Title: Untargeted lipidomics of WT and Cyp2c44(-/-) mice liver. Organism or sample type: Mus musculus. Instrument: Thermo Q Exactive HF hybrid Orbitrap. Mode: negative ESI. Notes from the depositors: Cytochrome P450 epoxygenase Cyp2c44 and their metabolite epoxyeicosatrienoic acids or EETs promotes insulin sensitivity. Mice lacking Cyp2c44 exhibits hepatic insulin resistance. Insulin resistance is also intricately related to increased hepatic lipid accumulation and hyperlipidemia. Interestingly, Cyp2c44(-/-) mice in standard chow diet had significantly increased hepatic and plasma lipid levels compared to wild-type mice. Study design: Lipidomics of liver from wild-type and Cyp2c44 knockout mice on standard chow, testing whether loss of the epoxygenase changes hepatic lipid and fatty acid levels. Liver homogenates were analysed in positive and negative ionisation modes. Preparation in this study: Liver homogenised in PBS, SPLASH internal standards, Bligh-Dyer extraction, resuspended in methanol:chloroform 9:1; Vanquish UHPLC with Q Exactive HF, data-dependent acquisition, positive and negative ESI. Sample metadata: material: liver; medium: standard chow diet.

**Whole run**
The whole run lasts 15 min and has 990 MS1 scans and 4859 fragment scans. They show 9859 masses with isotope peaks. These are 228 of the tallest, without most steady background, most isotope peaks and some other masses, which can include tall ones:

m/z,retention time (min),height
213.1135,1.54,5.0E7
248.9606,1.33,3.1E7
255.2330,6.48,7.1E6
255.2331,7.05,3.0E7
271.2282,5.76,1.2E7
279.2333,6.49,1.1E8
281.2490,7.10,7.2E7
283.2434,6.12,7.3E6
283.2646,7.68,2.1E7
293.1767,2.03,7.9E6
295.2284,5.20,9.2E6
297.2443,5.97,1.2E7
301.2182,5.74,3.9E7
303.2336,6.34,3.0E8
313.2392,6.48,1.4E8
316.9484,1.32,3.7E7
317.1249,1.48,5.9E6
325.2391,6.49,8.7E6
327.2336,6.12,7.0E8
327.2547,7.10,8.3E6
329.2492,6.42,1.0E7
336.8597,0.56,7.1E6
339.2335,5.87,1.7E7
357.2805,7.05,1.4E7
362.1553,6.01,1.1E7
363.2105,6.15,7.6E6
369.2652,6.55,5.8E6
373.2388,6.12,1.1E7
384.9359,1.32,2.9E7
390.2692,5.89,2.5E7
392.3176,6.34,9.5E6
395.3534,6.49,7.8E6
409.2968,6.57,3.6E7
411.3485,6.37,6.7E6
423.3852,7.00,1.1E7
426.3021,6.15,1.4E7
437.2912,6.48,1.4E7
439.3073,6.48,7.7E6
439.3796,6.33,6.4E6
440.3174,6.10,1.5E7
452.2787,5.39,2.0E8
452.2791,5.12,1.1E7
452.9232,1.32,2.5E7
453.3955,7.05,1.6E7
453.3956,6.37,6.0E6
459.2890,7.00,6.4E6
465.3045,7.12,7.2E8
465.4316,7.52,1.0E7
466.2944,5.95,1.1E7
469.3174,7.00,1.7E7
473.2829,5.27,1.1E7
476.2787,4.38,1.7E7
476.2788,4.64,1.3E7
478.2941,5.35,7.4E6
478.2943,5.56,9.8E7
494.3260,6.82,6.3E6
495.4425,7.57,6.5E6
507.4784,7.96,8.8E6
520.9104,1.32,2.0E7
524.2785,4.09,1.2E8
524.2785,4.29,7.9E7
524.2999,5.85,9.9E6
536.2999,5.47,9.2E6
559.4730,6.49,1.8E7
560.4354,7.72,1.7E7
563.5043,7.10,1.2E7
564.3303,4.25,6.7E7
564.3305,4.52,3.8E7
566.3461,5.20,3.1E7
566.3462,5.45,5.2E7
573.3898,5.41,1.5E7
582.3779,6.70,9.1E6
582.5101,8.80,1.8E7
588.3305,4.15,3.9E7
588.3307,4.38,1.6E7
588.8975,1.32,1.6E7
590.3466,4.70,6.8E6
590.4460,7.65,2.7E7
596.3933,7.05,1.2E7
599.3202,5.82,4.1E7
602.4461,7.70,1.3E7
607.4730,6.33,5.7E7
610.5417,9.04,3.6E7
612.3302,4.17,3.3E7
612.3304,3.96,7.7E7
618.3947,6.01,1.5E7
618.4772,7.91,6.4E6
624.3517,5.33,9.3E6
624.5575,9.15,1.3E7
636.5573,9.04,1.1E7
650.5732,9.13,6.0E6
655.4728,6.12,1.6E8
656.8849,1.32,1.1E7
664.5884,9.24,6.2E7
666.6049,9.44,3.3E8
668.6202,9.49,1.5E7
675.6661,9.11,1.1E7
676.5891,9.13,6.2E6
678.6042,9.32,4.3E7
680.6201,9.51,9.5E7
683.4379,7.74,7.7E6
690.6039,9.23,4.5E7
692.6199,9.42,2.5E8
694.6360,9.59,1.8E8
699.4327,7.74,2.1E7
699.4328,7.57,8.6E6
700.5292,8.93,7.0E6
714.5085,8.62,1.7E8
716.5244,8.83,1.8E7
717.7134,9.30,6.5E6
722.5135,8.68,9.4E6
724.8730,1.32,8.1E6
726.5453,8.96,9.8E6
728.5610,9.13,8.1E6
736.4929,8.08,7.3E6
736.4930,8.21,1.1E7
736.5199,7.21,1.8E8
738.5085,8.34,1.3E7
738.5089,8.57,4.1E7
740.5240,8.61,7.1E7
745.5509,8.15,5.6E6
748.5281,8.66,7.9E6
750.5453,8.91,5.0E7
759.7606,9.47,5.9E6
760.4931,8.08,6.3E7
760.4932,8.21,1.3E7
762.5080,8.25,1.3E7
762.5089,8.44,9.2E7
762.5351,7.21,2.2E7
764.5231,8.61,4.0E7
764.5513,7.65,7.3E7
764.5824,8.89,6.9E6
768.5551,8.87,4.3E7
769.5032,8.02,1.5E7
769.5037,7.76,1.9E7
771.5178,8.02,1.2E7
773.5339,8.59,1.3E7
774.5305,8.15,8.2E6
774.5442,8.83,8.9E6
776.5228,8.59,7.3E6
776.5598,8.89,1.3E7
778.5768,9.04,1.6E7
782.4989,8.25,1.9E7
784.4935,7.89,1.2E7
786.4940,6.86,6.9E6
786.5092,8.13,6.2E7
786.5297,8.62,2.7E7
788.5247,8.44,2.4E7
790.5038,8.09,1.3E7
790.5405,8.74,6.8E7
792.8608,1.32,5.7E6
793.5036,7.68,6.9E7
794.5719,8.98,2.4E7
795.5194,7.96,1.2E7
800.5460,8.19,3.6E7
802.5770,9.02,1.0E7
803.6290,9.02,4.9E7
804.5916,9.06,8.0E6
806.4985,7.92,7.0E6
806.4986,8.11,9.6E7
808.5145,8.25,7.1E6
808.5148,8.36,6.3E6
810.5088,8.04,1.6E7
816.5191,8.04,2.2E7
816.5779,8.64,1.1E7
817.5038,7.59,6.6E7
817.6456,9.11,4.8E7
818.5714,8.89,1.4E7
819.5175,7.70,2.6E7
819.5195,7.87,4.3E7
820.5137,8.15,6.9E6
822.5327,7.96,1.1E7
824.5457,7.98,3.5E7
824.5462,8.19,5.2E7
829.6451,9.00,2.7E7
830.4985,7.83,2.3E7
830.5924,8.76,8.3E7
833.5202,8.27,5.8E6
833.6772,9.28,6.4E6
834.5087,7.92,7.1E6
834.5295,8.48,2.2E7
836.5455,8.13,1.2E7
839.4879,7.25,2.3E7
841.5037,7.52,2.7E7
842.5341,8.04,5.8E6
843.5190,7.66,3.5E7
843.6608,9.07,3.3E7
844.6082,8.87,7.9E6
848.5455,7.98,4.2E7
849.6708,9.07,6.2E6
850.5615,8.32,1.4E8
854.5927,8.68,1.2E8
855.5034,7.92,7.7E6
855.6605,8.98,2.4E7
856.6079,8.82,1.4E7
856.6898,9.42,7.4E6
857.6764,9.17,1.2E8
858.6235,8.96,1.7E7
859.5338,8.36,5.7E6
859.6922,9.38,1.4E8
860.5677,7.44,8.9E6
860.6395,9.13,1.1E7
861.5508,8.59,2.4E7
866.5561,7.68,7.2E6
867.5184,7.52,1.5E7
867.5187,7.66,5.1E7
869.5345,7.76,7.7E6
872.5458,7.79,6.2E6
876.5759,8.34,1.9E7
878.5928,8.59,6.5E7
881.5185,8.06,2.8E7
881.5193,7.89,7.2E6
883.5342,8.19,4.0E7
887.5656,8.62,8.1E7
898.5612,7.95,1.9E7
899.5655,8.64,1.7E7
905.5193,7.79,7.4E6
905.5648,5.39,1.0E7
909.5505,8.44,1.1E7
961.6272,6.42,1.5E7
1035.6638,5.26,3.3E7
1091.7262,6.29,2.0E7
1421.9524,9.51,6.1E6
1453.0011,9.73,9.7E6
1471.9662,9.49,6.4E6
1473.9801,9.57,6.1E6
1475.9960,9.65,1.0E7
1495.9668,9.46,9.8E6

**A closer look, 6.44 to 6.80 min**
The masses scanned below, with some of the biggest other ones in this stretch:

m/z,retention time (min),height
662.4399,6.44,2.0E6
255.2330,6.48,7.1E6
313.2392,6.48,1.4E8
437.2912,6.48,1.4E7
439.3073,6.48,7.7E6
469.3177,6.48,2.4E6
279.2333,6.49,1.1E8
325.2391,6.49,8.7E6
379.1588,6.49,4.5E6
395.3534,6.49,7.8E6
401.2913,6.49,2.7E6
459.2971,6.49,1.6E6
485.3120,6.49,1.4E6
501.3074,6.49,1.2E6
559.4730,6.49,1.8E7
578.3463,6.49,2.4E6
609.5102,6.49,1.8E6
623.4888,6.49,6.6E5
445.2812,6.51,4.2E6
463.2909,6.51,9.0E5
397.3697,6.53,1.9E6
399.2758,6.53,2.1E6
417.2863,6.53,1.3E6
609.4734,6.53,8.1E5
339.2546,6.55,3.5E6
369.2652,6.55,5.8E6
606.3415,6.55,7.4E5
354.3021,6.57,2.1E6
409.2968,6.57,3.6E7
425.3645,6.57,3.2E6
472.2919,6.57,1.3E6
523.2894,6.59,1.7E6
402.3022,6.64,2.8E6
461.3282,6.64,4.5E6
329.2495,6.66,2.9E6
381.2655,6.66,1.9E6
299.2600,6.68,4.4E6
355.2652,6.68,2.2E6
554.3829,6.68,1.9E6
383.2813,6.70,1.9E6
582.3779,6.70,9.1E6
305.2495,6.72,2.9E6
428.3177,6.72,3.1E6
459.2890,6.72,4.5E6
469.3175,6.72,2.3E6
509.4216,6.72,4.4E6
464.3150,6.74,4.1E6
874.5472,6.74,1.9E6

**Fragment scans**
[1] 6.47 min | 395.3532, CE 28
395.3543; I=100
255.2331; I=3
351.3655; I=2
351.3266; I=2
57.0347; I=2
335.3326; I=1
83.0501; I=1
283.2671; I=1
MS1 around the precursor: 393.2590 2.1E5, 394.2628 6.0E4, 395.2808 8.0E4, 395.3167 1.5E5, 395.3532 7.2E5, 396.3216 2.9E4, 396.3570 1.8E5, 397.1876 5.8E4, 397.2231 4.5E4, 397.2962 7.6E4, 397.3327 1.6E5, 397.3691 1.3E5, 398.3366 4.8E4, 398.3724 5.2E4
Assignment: Ion formula C25H47O3-; adduct and structure open. (p = 0.99).
Assigned peaks:
  m/z 57.0347 C3H5O-
  m/z 83.0501 C5H7O-
  m/z 255.2331 C16H31O2-
  m/z 335.3326 C23H43O-
  m/z 351.3266 C23H43O2-
  m/z 395.3543 C25H47O3- precursor

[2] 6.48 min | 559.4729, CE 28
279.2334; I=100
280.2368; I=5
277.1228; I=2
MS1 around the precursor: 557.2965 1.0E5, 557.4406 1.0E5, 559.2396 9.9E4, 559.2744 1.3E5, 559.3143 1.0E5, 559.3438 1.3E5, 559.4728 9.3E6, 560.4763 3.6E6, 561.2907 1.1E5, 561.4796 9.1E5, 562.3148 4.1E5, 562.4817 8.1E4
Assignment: Ion formula C36H63O4-; adduct and structure open. Another ion of the same compound would help confirm this. (p = 0.91).
Assigned peaks:
  m/z 279.2334 C18H31O2-

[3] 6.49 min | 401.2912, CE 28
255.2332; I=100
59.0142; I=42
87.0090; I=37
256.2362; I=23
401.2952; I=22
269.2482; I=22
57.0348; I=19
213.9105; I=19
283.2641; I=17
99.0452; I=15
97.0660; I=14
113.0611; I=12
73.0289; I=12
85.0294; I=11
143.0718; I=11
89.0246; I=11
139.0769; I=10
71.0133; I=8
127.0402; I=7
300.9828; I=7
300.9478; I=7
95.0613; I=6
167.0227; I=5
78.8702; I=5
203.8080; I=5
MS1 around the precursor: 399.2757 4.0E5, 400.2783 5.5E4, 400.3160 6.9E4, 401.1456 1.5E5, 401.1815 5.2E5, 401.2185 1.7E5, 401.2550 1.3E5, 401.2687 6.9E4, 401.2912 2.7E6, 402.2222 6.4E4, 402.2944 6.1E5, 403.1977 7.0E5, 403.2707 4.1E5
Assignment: Ion formula C22H41O6-; adduct and structure open. (p = 0.99).
Assigned peaks:
  m/z 57.0348 C3H5O-
  m/z 59.0142 C2H3O2-
  m/z 71.0133 C3H3O2-
  m/z 73.0289 C3H5O2-
  m/z 85.0294 C4H5O2-
  m/z 87.0090 C3H3O3-
  m/z 89.0246 C3H5O3-
  m/z 97.0660 C6H9O-
  m/z 99.0452 C5H7O2-
  m/z 113.0611 C6H9O2-
  m/z 127.0402 C6H7O3-
  m/z 139.0769 C8H11O2-
  m/z 143.0718 C7H11O3-
  m/z 255.2332 C16H31O2-
  m/z 269.2482 C17H33O2-
  m/z 283.2641 C18H35O2-
  m/z 401.2952 C22H41O6- precursor

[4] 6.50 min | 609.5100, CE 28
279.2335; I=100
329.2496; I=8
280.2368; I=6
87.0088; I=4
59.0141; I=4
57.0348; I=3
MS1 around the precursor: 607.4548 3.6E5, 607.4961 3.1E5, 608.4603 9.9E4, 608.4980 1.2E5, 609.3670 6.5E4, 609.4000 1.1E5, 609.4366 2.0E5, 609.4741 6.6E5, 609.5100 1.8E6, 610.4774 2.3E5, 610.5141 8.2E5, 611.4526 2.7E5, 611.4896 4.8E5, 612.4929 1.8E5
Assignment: Precursor ion composition C37H69O6-; no structure assigned.
Assigned peaks:
  m/z 279.2335 C18H31O2-
  m/z 329.2496 C22H33O2-

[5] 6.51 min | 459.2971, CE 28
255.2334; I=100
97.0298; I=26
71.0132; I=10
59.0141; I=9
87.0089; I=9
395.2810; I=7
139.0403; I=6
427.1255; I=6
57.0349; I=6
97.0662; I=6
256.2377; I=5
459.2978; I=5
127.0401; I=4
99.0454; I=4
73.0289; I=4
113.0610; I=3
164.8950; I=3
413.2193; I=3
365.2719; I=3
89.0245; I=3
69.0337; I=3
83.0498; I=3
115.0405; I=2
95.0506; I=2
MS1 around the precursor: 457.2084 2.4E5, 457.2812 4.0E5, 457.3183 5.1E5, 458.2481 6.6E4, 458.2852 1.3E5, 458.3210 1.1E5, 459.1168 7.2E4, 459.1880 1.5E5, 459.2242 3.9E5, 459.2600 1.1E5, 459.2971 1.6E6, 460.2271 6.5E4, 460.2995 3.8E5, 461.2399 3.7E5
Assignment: Ion formula probably C24H43O8-. (p = 0.58).
Assigned peaks:
  m/z 57.0349 C3H5O-
  m/z 59.0141 C2H3O2-
  m/z 71.0132 C3H3O2-
  m/z 87.0089 C3H3O3-
  m/z 97.0298 C5H5O2-
  m/z 97.0662 C6H9O-
  m/z 99.0454 C5H7O2-
  m/z 127.0401 C6H7O3-
  m/z 139.0403 C7H7O3-
  m/z 255.2334 C16H31O2-
  m/z 395.2810 C23H39O5-
  m/z 459.2978 C24H43O8- precursor

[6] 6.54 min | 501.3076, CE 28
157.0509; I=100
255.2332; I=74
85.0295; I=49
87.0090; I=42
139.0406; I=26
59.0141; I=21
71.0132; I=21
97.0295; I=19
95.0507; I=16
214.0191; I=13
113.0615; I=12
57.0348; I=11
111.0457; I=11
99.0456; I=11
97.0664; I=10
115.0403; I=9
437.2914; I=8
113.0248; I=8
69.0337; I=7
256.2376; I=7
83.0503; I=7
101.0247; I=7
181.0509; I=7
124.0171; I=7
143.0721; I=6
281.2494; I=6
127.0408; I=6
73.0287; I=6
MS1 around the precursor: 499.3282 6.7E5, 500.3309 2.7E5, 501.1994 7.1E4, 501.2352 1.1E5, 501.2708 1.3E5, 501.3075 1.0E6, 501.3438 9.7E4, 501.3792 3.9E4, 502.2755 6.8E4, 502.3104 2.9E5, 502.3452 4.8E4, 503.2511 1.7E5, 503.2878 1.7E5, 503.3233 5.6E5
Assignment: Small ions: 157.0509 C7H9O4-, 143.0721 C7H11O3-, 139.0406 C7H7O3-, 127.0408 C6H7O3-, 115.0403 C5H7O3-, 113.0615 C6H9O2-, 113.0248 C5H5O3-, 111.0457 C6H7O2-, 101.0247 C4H5O3-, 99.0456 C5H7O2-, 97.0664 C6H9O-, 97.0295 C5H5O2-, 95.0507 C6H7O-, 87.0090 C3H3O3-, 85.0295 C4H5O2-, 83.0503 C5H7O-, 59.0141 C2H3O2-, 57.0348 C3H5O-.

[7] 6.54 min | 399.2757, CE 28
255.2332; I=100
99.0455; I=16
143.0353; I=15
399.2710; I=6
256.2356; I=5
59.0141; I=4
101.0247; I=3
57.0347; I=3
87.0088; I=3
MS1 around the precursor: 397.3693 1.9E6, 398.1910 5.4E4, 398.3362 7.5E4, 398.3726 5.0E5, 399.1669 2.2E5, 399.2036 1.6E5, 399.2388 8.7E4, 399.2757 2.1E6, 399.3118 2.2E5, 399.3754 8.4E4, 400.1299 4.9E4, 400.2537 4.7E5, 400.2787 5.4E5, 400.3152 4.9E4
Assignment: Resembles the [M-H]- spectrum of Ascorbyl palmitate (CCCCCCCCCCCCCCCC(=O)OCC(O)C1OC(=O)C(O)=C1O, m/z 413.2545); the precursor differs by +H2 -O. Ion C22H39O6-, neutral C22H40O6. The formula is firmer than the structure.
Assigned peaks:
  m/z 57.0347 C3H5O-
  m/z 59.0141 C2H3O2-
  m/z 87.0088 C3H3O3-
  m/z 101.0247 C4H5O3-
  m/z 143.0353 C6H7O4-
  m/z 255.2332 C16H31O2-

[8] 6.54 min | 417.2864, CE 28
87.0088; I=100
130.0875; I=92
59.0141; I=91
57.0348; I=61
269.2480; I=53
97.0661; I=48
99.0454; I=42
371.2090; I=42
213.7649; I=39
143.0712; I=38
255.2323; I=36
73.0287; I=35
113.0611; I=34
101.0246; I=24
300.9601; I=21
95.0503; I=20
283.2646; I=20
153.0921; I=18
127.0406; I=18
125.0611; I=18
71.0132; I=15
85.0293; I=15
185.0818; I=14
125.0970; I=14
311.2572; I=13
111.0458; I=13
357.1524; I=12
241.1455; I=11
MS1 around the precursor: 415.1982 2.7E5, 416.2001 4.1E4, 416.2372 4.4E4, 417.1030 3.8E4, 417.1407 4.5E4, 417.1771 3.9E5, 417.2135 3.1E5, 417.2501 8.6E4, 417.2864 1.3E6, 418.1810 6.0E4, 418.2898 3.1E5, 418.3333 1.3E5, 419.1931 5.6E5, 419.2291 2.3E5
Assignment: Ion formula probably C22H41O7-. (p = 0.76).
Assigned peaks:
  m/z 57.0348 C3H5O-
  m/z 59.0141 C2H3O2-
  m/z 71.0132 C3H3O2-
  m/z 73.0287 C3H5O2-
  m/z 85.0293 C4H5O2-
  m/z 87.0088 C3H3O3-
  m/z 95.0503 C6H7O-
  m/z 97.0661 C6H9O-
  m/z 99.0454 C5H7O2-
  m/z 101.0246 C4H5O3-
  m/z 111.0458 C6H7O2-
  m/z 113.0611 C6H9O2-
  m/z 125.0611 C7H9O2-
  m/z 125.0970 C8H13O-
  m/z 127.0406 C6H7O3-
  m/z 143.0712 C7H11O3-
  m/z 153.0921 C9H13O2-
  m/z 185.0818 C9H13O4-
  m/z 241.1455 C13H21O4-
  m/z 255.2323 C16H31O2-
  m/z 269.2480 C17H33O2-
  m/z 283.2646 C18H35O2-

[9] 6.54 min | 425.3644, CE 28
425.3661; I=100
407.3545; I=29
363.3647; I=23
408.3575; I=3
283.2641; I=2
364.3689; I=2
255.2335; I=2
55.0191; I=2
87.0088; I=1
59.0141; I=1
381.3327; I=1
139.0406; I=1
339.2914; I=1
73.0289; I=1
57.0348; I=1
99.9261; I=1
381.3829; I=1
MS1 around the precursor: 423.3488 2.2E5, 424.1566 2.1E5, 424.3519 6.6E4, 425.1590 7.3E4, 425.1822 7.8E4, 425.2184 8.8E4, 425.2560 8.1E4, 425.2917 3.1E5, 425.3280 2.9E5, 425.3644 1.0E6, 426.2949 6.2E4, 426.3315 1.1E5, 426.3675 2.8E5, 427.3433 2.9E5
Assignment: Ion C26H49O4-, likely [M-H]- of C26H50O4; structure open. (p = 0.97). Likely class: Fatty Acyls.
Assigned peaks:
  m/z 55.0191 C3H3O-
  m/z 59.0141 C2H3O2-
  m/z 87.0088 C3H3O3-
  m/z 255.2335 C16H31O2-
  m/z 283.2641 C18H35O2-
  m/z 363.3647 C25H47O-
  m/z 407.3545 C26H47O3-
  m/z 425.3661 C26H49O4- precursor

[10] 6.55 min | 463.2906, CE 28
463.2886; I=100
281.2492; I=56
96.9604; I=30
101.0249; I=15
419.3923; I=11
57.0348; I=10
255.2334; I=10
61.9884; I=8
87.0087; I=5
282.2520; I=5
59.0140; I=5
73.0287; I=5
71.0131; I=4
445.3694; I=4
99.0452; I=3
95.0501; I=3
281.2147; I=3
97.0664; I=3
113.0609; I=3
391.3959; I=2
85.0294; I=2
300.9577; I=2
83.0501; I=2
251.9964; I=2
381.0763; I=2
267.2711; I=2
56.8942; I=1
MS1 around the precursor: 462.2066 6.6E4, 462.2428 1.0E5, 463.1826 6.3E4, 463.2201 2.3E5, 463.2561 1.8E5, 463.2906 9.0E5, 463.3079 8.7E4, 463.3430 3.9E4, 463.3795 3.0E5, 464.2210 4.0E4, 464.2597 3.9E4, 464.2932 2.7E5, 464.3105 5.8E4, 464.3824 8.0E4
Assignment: Small ions: 113.0609 C6H9O2-, 101.0249 C4H5O3-, 99.0452 C5H7O2-, 97.0664 C6H9O-, 95.0501 C6H7O-, 87.0087 C3H3O3-, 59.0140 C2H3O2-, 57.0348 C3H5O-.

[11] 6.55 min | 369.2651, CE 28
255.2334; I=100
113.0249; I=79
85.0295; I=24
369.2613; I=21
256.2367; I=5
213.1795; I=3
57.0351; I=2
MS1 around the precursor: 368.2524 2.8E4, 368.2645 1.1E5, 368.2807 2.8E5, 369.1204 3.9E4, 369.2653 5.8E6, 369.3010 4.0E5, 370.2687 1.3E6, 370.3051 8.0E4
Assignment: Ion formula C21H37O5-; adduct and structure open. (p = 1.00).
Assigned peaks:
  m/z 85.0295 C4H5O2-
  m/z 113.0249 C5H5O3-
  m/z 255.2334 C16H31O2-
  m/z 369.2613 C21H37O5- precursor

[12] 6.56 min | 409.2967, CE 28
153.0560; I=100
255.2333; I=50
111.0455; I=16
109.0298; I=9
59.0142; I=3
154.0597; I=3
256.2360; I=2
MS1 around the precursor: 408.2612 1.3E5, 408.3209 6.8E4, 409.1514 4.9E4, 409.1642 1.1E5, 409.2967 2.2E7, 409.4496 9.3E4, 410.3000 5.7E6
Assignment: Ion formula C24H41O5-; adduct and structure open. (p = 0.92).
Assigned peaks:
  m/z 109.0298 C6H5O2-
  m/z 111.0455 C6H7O2-
  m/z 153.0560 C8H9O3-
  m/z 255.2333 C16H31O2-

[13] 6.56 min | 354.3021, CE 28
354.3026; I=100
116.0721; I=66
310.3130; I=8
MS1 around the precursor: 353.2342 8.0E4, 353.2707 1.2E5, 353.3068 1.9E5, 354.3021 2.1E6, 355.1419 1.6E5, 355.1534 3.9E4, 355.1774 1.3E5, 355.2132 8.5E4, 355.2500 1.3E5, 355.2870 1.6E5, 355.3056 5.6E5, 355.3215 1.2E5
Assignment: Ion C21H40NO3-, likely [M-H]- of C21H41NO3; structure open. (p = 0.84).
Possible structures for C21H41NO3 [M-H]- (probability):
  0.16 N-Palmitoyl valine, CCCCCCCCCCCCCCCC(=O)NC(C(=O)O)C(C)C
  0.04 2-(hexadecanoylamino)pentanoic acid, CCCCCCCCCCCCCCCC(=O)NC(CCC)C(=O)O
  0.80 other
Assigned peaks:
  m/z 116.0721 C5H10NO2-
  m/z 310.3130 C20H40NO-
  m/z 354.3026 C21H40NO3- precursor

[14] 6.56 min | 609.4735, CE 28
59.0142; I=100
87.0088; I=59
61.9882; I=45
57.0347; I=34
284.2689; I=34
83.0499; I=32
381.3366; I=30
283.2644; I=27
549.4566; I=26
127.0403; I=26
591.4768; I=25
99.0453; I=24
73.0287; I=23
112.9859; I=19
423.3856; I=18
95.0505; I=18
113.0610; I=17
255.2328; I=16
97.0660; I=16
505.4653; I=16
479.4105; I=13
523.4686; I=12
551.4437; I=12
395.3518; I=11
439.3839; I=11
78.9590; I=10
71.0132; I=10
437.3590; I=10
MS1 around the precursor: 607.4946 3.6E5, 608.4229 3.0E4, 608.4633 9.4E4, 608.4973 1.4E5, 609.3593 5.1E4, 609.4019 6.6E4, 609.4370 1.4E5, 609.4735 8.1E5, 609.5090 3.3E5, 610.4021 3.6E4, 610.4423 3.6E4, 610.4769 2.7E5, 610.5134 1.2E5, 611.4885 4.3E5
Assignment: Small ions: 127.0403 C6H7O3-, 113.0610 C6H9O2-, 99.0453 C5H7O2-, 97.0660 C6H9O-, 95.0505 C6H7O-, 87.0088 C3H3O3-, 59.0142 C2H3O2-, 57.0347 C3H5O-.

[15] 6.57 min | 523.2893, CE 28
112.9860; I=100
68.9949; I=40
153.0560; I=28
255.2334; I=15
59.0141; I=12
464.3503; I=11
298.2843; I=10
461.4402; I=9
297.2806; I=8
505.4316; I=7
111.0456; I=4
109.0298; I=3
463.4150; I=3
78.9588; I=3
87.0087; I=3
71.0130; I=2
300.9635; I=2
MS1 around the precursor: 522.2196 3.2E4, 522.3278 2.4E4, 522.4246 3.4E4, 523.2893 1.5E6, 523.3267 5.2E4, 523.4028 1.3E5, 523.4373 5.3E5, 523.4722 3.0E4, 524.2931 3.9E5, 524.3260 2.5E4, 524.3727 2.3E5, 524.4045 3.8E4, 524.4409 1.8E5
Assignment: Comes out with scan 12, and together they fit one molecule, C24H42O5, as [M-H]- there and [M+CF3COO]- here. So this ion is probably C26H42F3O7-.
Assigned peaks:
  m/z 59.0141 C2H3O2-
  m/z 68.9949 CF3-
  m/z 112.9860 C2F3O2-
  m/z 153.0560 C8H9O3-
  m/z 255.2334 C16H31O2-
  m/z 297.2806 C19H37O2-

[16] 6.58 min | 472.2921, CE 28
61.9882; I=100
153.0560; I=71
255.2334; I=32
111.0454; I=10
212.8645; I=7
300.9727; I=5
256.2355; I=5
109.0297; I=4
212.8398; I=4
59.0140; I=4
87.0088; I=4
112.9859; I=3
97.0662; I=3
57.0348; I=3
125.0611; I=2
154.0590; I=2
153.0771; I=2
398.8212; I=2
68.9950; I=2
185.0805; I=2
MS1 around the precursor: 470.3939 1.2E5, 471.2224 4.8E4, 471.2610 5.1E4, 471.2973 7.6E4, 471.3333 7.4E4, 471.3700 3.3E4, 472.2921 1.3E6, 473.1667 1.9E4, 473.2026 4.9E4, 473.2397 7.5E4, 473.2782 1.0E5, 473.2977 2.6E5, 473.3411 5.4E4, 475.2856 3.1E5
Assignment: Appears at about the same time as scan 15, and together they fit one molecule, C24H42O5, as [M+CF3COO]- there and [M+NO3]- here. From this scan alone: Small ions: 153.0560 C8H9O3-, 111.0454 C6H7O2-.

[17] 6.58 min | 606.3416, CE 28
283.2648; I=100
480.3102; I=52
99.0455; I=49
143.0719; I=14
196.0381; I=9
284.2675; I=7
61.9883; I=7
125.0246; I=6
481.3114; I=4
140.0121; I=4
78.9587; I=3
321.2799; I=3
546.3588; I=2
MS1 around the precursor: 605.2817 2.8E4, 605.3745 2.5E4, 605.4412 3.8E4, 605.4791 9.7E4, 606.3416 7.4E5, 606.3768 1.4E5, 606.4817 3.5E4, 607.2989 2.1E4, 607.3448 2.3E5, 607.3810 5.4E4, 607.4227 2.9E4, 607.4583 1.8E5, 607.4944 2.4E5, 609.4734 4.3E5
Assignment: Probably PE 24:2;O2, C29H54NO10P, as [M-H]-. (p = 0.87).
Assigned peaks:
  m/z 99.0455 C5H7O2-
  m/z 125.0246 C6H5O3-
  m/z 143.0719 C7H11O3-
  m/z 196.0381 C5H11NO5P-
  m/z 283.2648 C18H35O2-
  m/z 480.3102 C23H47NO7P-

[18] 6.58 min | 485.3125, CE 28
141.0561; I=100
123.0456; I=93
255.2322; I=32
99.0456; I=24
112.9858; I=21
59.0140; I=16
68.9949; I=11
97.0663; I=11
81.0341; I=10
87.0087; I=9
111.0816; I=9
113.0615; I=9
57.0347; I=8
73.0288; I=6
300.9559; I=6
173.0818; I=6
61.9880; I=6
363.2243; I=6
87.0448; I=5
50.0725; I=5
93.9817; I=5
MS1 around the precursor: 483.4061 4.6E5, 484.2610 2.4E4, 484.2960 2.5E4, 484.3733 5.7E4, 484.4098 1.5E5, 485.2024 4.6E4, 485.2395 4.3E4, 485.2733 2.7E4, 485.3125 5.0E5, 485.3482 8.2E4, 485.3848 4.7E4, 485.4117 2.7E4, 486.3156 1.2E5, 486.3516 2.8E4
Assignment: Ion formula probably C26H45O8-. (p = 0.51).
Assigned peaks:
  m/z 57.0347 C3H5O-
  m/z 59.0140 C2H3O2-
  m/z 73.0288 C3H5O2-
  m/z 81.0341 C5H5O-
  m/z 87.0087 C3H3O3-
  m/z 87.0448 C4H7O2-
  m/z 97.0663 C6H9O-
  m/z 99.0456 C5H7O2-
  m/z 111.0816 C7H11O-
  m/z 113.0615 C6H9O2-
  m/z 123.0456 C7H7O2-
  m/z 141.0561 C7H9O3-
  m/z 173.0818 C8H13O4-

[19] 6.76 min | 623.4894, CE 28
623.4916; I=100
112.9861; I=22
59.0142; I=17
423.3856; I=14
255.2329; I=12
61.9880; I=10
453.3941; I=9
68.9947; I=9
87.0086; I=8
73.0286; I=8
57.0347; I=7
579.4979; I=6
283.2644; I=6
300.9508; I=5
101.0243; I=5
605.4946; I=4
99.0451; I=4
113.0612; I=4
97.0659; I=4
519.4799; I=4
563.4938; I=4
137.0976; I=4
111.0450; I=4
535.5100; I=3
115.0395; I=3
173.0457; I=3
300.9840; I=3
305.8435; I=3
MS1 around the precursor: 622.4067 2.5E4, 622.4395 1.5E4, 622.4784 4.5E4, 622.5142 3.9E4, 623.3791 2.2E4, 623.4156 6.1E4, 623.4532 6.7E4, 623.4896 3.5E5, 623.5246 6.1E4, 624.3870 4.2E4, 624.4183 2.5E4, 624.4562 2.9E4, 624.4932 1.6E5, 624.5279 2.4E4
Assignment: Ion formula probably C37H67O7-. (p = 0.51).
Assigned peaks:
  m/z 57.0347 C3H5O-
  m/z 59.0142 C2H3O2-
  m/z 87.0086 C3H3O3-
  m/z 97.0659 C6H9O-
  m/z 99.0451 C5H7O2-
  m/z 101.0243 C4H5O3-
  m/z 111.0450 C6H7O2-
  m/z 113.0612 C6H9O2-
  m/z 115.0395 C5H7O3-
  m/z 137.0976 C9H13O-
  m/z 173.0457 C7H9O5-
  m/z 255.2329 C16H31O2-
  m/z 283.2644 C18H35O2-
  m/z 423.3856 C27H51O3-
  m/z 453.3941 C28H53O4-
  m/z 519.4799 C34H63O3-
  m/z 535.5100 C35H67O3-
  m/z 579.4979 C36H67O5-
  m/z 623.4916 C37H67O7- precursor

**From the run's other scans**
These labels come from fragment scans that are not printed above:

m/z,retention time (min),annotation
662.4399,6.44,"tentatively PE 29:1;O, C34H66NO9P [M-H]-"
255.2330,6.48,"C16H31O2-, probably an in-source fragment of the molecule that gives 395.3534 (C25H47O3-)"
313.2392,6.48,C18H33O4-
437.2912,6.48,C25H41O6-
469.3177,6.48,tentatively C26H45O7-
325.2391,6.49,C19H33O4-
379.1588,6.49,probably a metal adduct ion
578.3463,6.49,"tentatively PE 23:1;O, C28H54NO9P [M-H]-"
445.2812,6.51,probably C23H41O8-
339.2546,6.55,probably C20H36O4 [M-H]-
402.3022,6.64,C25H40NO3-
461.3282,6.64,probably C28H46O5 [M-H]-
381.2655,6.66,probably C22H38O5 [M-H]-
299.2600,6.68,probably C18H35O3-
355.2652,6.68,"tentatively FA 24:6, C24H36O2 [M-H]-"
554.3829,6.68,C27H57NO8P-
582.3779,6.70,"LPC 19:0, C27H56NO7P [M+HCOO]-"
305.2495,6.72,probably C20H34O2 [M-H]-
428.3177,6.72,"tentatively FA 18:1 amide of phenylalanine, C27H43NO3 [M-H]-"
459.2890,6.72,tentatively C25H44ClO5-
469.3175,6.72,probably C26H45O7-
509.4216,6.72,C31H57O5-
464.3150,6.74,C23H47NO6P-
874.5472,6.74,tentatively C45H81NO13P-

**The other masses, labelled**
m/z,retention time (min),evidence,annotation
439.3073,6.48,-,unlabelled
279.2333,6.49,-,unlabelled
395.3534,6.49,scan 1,C25H47O3-
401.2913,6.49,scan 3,C22H41O6-
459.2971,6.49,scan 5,tentatively C24H43O8-
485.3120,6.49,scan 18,tentatively C26H45O8-
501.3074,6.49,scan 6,unlabelled
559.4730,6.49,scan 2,probably C36H63O4-
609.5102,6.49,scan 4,C37H69O6-
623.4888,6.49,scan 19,tentatively C37H67O7-
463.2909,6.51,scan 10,unlabelled
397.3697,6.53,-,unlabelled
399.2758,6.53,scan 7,probably C22H40O6 [M-H]-
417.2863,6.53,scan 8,tentatively C22H41O7-
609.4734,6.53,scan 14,unlabelled
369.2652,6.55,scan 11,C21H37O5-
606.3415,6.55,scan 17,"likely PE 24:2;O2, C29H54NO10P [M-H]-"
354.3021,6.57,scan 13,probably C21H41NO3 [M-H]-
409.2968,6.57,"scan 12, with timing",probably [M-H]- of the molecule that gives 523.2894 (C24H42O5)
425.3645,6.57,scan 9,probably C26H50O4 [M-H]-
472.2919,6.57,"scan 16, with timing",probably [M+NO3]- of the molecule that gives 523.2894 (C24H42O5)
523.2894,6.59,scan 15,probably C24H42O5 [M+CF3COO]-
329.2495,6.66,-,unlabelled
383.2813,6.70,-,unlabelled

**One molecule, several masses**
- At 6.59 min, 3 masses probably come from one molecule, C24H42O5: 523.2894 [M+CF3COO]-, 409.2968 [M-H]- and 472.2919 [M+NO3]-.